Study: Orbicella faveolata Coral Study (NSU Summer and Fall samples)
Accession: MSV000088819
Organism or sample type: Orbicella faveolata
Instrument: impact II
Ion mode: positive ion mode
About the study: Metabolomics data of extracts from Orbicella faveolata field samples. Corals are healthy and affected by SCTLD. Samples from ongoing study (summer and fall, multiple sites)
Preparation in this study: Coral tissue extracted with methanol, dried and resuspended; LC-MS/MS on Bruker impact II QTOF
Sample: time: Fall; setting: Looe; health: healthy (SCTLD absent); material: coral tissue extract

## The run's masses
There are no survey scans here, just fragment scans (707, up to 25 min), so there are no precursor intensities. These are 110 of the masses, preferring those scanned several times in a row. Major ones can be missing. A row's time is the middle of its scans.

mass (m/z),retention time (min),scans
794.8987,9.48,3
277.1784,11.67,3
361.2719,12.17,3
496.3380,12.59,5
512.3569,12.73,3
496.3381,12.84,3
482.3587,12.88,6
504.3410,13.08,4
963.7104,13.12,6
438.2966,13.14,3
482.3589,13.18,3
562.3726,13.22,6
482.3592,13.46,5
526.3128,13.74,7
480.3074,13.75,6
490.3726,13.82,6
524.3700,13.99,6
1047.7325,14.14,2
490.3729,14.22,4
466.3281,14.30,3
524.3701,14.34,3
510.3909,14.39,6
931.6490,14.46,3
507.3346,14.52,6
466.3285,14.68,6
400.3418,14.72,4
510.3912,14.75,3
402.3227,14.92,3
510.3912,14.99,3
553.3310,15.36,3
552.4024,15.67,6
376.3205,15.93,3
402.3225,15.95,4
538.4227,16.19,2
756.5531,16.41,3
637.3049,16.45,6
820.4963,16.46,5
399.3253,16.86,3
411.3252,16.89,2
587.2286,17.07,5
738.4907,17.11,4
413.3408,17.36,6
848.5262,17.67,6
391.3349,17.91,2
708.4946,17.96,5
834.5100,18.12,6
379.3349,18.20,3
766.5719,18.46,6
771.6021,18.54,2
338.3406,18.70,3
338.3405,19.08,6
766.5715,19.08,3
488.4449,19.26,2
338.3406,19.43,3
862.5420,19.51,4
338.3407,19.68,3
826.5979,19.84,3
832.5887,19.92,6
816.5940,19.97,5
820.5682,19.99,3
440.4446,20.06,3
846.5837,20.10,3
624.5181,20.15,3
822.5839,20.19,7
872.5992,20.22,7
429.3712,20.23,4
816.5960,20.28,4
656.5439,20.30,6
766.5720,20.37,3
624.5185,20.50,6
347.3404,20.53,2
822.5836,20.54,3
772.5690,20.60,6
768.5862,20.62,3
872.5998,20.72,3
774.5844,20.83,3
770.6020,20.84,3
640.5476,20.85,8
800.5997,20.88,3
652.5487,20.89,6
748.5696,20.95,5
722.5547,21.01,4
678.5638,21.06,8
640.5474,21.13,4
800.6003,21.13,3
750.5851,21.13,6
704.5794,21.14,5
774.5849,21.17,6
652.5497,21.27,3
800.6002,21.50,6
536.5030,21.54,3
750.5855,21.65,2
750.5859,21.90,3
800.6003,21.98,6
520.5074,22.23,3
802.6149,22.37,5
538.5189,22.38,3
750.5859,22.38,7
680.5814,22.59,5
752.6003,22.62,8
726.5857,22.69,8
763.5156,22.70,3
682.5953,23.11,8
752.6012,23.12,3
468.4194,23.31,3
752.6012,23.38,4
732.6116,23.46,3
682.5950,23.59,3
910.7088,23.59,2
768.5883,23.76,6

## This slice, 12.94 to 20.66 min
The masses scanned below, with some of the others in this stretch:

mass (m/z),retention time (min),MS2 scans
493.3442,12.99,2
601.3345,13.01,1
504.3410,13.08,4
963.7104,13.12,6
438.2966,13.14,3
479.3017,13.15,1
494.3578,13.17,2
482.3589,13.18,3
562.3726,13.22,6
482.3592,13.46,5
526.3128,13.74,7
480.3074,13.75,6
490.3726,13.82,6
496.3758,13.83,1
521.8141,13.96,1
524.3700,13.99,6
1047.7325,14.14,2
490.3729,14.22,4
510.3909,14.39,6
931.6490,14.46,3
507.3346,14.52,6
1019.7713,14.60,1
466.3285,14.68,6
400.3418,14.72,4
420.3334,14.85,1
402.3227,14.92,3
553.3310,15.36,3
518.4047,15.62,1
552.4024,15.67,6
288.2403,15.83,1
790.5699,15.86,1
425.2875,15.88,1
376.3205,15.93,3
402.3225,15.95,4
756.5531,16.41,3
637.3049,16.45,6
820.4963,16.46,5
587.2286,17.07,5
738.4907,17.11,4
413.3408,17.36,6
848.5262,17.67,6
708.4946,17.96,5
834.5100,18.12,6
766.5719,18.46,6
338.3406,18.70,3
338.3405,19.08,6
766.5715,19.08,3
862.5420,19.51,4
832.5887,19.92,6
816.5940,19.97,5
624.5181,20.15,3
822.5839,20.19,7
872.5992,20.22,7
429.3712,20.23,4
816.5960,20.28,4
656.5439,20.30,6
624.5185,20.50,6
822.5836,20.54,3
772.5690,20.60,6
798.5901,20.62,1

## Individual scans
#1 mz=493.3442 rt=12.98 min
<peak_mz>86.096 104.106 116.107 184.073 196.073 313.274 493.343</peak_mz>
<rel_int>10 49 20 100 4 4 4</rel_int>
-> Fragments with one fitting formula: 104.106 C5H14NO+, 86.096 C5H12N+. Commonly read as 104.106 (choline), though other structures fit.

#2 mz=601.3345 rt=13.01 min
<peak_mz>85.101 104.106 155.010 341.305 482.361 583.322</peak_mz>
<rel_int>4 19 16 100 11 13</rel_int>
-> Probably LPI 18:0, C27H53O12P, as [M+H]+. Confidence 0.83.
Fragment ions: 583.322: C27H52O11P+ | 341.305: C21H41O3+ | 155.010: C3H8O5P+ | 85.101: C6H13+

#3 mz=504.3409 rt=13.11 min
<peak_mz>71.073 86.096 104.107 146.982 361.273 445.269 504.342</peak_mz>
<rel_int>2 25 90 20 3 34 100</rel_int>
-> Tentatively the lipid LPC O-16:0 (C24H52NO6P, [M+Na]+). Confidence 0.59.
Fragment ions: 504.342: C24H52NNaO6P+ precursor | 445.269: C21H43NaO6P+ | 146.982: C2H5NaO4P+ | 104.107: C5H14NO+ | 86.096: C5H12N+

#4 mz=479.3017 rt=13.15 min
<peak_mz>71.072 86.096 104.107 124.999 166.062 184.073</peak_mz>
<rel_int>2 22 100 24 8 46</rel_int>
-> Fragments with one fitting formula: 104.107 C5H14NO+, 86.096 C5H12N+. Commonly read as 104.107 (choline), though other structures fit.

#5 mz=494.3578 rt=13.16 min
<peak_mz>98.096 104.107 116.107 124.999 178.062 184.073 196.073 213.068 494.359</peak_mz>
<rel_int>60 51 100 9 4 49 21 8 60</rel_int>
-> Tentative composition C25H53NO6P+. Confidence 0.81. Class: Glycerophospholipids.
Fragment ions: 494.359: C25H53NO6P+ precursor | 196.073: C6H15NO4P+ | 124.999: C2H6O4P+ | 116.107: C6H14NO+ | 104.107: C5H14NO+ | 98.096: C6H12N+

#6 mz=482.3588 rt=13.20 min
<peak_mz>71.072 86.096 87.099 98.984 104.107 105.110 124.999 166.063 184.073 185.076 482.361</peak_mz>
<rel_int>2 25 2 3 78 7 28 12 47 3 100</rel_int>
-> C24H52NO6P, seen as [M+H]+: LPC O-16:0.
Fragment ions: 482.361: C24H53NO6P+ precursor | 166.063: C5H13NO3P+ | 124.999: C2H6O4P+ | 104.107: C5H14NO+ | 98.984: H4O4P+ | 86.096: C5H12N+

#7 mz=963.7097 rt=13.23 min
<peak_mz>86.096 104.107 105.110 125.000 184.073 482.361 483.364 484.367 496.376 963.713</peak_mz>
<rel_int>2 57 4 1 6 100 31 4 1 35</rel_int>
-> Comes out with scan 6, and together they fit one molecule, C24H52NO6P, as [M+H]+ there and [2M+H]+ here. The ion is then C48H105N2O12P2+.
Fragment ions: 963.713: C48H105N2O12P2+ precursor | 104.107: C5H14NO+

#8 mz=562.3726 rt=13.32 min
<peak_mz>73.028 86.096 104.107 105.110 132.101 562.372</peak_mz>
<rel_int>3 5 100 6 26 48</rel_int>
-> Tentatively LDGCC 22:6, CCC=CCC=CCC=CCC=CCC=CCC=CCCC(=O)OCC(O)COC(OCC[N+](C)(C)C)C(=O)[O-] or a related isomer (C32H51NO7, [M+H]+). Confidence 0.66.
Fragment ions: 562.372: C32H52NO7+ precursor | 132.101: C6H14NO2+ | 104.107: C5H14NO+ | 86.096: C5H12N+

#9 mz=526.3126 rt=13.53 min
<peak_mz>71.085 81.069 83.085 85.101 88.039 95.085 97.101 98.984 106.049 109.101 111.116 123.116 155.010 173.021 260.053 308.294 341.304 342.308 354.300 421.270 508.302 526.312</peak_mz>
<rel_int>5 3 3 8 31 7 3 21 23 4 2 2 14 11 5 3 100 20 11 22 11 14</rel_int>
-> Tentatively the lipid LPS 18:0 (C24H48NO9P, [M+H]+). Confidence 0.68.
Fragment ions: 526.312: C24H49NO9P+ precursor | 508.302: C24H47NO8P+ | 421.270: C21H42O6P+ | 354.300: C21H40NO3+ | 341.304: C21H41O3+ | 260.053: C6H15NO8P+ | 173.021: C3H10O6P+ | 155.010: C3H8O5P+ | 109.101: C8H13+ | 106.049: C3H8NO3+ | 98.984: H4O4P+ | 95.085: C7H11+ | 88.039: C3H6NO2+ | 85.101: C6H13+ | 71.085: C5H11+

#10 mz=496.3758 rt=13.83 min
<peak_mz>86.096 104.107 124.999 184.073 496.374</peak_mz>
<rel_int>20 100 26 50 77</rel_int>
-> Probably LPC O-17:0, C25H54NO6P, as [M+H]+. Confidence 0.80.
Fragment ions: 496.374: C25H55NO6P+ precursor | 124.999: C2H6O4P+ | 104.107: C5H14NO+ | 86.096: C5H12N+

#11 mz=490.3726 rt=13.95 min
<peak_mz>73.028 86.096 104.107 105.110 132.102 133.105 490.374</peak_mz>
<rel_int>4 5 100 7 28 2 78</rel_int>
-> Likely LDGCC 16:0, CCCCCCCCCCCCCCCC(=O)OCC(O)COC(OCC[N+](C)(C)C)C(=O)[O-] or a close isomer (C26H51NO7, [M+H]+). Confidence 0.84.
Fragment ions: 490.374: C26H52NO7+ precursor | 132.102: C6H14NO2+ | 104.107: C5H14NO+ | 86.096: C5H12N+

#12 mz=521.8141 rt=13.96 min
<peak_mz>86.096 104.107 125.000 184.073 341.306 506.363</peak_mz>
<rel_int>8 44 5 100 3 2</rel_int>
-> Fragments with one fitting formula: 104.107 C5H14NO+, 86.096 C5H12N+. Commonly read as 104.107 (choline), though other structures fit.

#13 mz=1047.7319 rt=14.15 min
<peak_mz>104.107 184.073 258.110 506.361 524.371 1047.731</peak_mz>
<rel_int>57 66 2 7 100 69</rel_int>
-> Ion formula C52H109N2O14P2+; adduct and structure open. Confidence 0.99.
Fragment ions: 1047.731: C52H109N2O14P2+ precursor | 104.107: C5H14NO+

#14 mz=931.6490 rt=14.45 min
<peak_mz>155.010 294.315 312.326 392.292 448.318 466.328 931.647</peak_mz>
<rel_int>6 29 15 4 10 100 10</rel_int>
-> Tentative composition C46H97N2O12P2+. Confidence 0.80.
Fragment ions: 931.647: C46H97N2O12P2+ precursor | 312.326: C20H42NO+ | 294.315: C20H40N+ | 155.010: C3H8O5P+

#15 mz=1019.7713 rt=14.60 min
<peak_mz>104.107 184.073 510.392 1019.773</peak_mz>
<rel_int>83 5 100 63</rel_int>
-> Tentative composition C52H113N2O12P2+. Confidence 0.87.
Fragment ions: 1019.773: C52H113N2O12P2+ precursor | 104.107: C5H14NO+

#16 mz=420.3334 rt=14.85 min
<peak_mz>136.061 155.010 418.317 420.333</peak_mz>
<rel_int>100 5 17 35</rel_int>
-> Tentative composition C23H42N5O2+. This ion alone may not settle the call. Confidence 0.81.
Fragment ions: 420.333: C23H42N5O2+ precursor | 136.061: C5H6N5+

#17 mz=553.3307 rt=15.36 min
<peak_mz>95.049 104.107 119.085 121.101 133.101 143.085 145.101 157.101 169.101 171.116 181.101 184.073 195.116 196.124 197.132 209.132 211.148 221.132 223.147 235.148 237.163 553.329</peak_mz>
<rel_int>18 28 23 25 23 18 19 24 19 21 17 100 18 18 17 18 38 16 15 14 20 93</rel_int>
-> Fragments with one fitting formula: 171.116 C13H15+, 169.101 C13H13+, 157.101 C12H13+, 145.101 C11H13+, 143.085 C11H11+, 133.101 C10H13+, 121.101 C9H13+, 119.085 C9H11+, 104.107 C5H14NO+, 95.049 C6H7O+. Commonly read as 104.107 (choline), though other structures fit.

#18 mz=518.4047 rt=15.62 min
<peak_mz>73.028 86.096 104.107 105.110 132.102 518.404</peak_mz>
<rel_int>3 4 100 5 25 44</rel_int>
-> Tentatively LDGCC 18:0, CCCCCCCCCCCCCCCCCC(=O)OCC(O)COC(OCC[N+](C)(C)C)C(=O)[O-] or a related isomer (C28H55NO7, [M+H]+). Confidence 0.61.
Fragment ions: 518.404: C28H56NO7+ precursor | 132.102: C6H14NO2+ | 104.107: C5H14NO+ | 86.096: C5H12N+

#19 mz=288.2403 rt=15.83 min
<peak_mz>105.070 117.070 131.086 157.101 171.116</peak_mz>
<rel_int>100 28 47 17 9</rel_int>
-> Unassigned.

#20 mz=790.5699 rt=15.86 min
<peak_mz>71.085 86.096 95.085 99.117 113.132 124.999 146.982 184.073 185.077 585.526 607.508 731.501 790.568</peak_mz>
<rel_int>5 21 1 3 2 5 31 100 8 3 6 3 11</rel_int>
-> Tentative composition C44H82NNaO7P+. Confidence 0.56.
Fragment ions: 790.568: C44H82NNaO7P+ precursor | 607.508: C41H67O3+ | 146.982: C2H5NaO4P+ | 86.096: C5H12N+ | 71.085: C5H11+

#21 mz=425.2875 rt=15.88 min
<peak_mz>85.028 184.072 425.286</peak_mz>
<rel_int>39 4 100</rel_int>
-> Tentative composition C22H42NaO6+. This ion alone may not settle the call. Confidence 0.68.
Fragment ions: 425.286: C22H42NaO6+ precursor | 85.028: C4H5O2+

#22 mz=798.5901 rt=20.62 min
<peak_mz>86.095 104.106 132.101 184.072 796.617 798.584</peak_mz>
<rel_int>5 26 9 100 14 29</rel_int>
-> Fragments with one fitting formula: 104.106 C5H14NO+, 86.095 C5H12N+. Commonly read as 104.106 (choline), though other structures fit.

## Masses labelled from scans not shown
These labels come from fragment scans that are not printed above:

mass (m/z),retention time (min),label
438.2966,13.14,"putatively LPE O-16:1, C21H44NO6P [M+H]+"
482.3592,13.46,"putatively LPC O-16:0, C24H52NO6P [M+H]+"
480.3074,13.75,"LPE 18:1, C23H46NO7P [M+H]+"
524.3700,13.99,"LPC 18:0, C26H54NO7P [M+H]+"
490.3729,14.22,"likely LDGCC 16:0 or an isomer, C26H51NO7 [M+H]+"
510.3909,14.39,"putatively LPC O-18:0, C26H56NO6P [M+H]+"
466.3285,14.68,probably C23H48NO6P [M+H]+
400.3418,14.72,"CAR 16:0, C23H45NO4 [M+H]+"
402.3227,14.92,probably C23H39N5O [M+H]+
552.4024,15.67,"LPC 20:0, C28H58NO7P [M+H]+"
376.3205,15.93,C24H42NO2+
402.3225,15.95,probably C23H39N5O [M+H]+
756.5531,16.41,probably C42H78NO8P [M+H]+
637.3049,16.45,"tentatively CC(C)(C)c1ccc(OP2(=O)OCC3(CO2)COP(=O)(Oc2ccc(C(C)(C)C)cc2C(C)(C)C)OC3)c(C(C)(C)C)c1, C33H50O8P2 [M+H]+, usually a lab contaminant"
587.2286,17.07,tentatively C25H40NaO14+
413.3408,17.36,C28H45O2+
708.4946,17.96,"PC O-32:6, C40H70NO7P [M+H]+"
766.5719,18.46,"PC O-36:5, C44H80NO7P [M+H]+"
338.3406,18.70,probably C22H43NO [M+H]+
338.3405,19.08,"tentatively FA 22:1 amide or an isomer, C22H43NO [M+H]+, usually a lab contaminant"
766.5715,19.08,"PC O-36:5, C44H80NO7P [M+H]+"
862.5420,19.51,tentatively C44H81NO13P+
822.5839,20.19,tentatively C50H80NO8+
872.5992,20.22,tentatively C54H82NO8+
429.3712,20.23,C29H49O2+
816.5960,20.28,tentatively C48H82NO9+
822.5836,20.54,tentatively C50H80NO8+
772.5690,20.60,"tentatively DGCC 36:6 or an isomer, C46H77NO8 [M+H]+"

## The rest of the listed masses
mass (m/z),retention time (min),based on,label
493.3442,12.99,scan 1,no label
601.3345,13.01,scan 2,"likely LPI 18:0, C27H53O12P [M+H]+"
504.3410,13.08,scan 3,"tentatively LPC O-16:0, C24H52NO6P [M+Na]+"
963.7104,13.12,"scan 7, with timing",probably [2M+H]+ of the molecule that gives 482.3589 (putatively LPC O-16:0)
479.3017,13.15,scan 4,no label
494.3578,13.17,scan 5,tentatively C25H53NO6P+
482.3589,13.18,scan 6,"putatively LPC O-16:0, C24H52NO6P [M+H]+"
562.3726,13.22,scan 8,"tentatively LDGCC 22:6 or an isomer, C32H51NO7 [M+H]+"
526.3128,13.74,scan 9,"tentatively LPS 18:0, C24H48NO9P [M+H]+"
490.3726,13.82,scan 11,"likely LDGCC 16:0 or an isomer, C26H51NO7 [M+H]+"
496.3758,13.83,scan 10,"likely LPC O-17:0, C25H54NO6P [M+H]+"
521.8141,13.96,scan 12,no label
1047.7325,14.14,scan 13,C52H109N2O14P2+
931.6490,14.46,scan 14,tentatively C46H97N2O12P2+
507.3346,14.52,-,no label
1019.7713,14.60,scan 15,tentatively C52H113N2O12P2+
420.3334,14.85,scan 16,tentatively C23H42N5O2+
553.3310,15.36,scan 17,no label
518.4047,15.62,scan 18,"tentatively LDGCC 18:0 or an isomer, C28H55NO7 [M+H]+"
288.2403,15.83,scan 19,no label
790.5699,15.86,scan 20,tentatively C44H82NNaO7P+
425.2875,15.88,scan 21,tentatively C22H42NaO6+
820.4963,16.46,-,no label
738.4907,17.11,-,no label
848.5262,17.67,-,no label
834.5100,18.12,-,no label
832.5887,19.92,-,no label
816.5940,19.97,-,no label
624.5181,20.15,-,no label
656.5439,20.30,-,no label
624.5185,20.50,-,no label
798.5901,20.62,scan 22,no label

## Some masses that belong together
- At 13.18 min, 2 masses probably come from one molecule, putatively LPC O-16:0 (C24H52NO6P): 482.3589 [M+H]+ and 963.7104 [2M+H]+.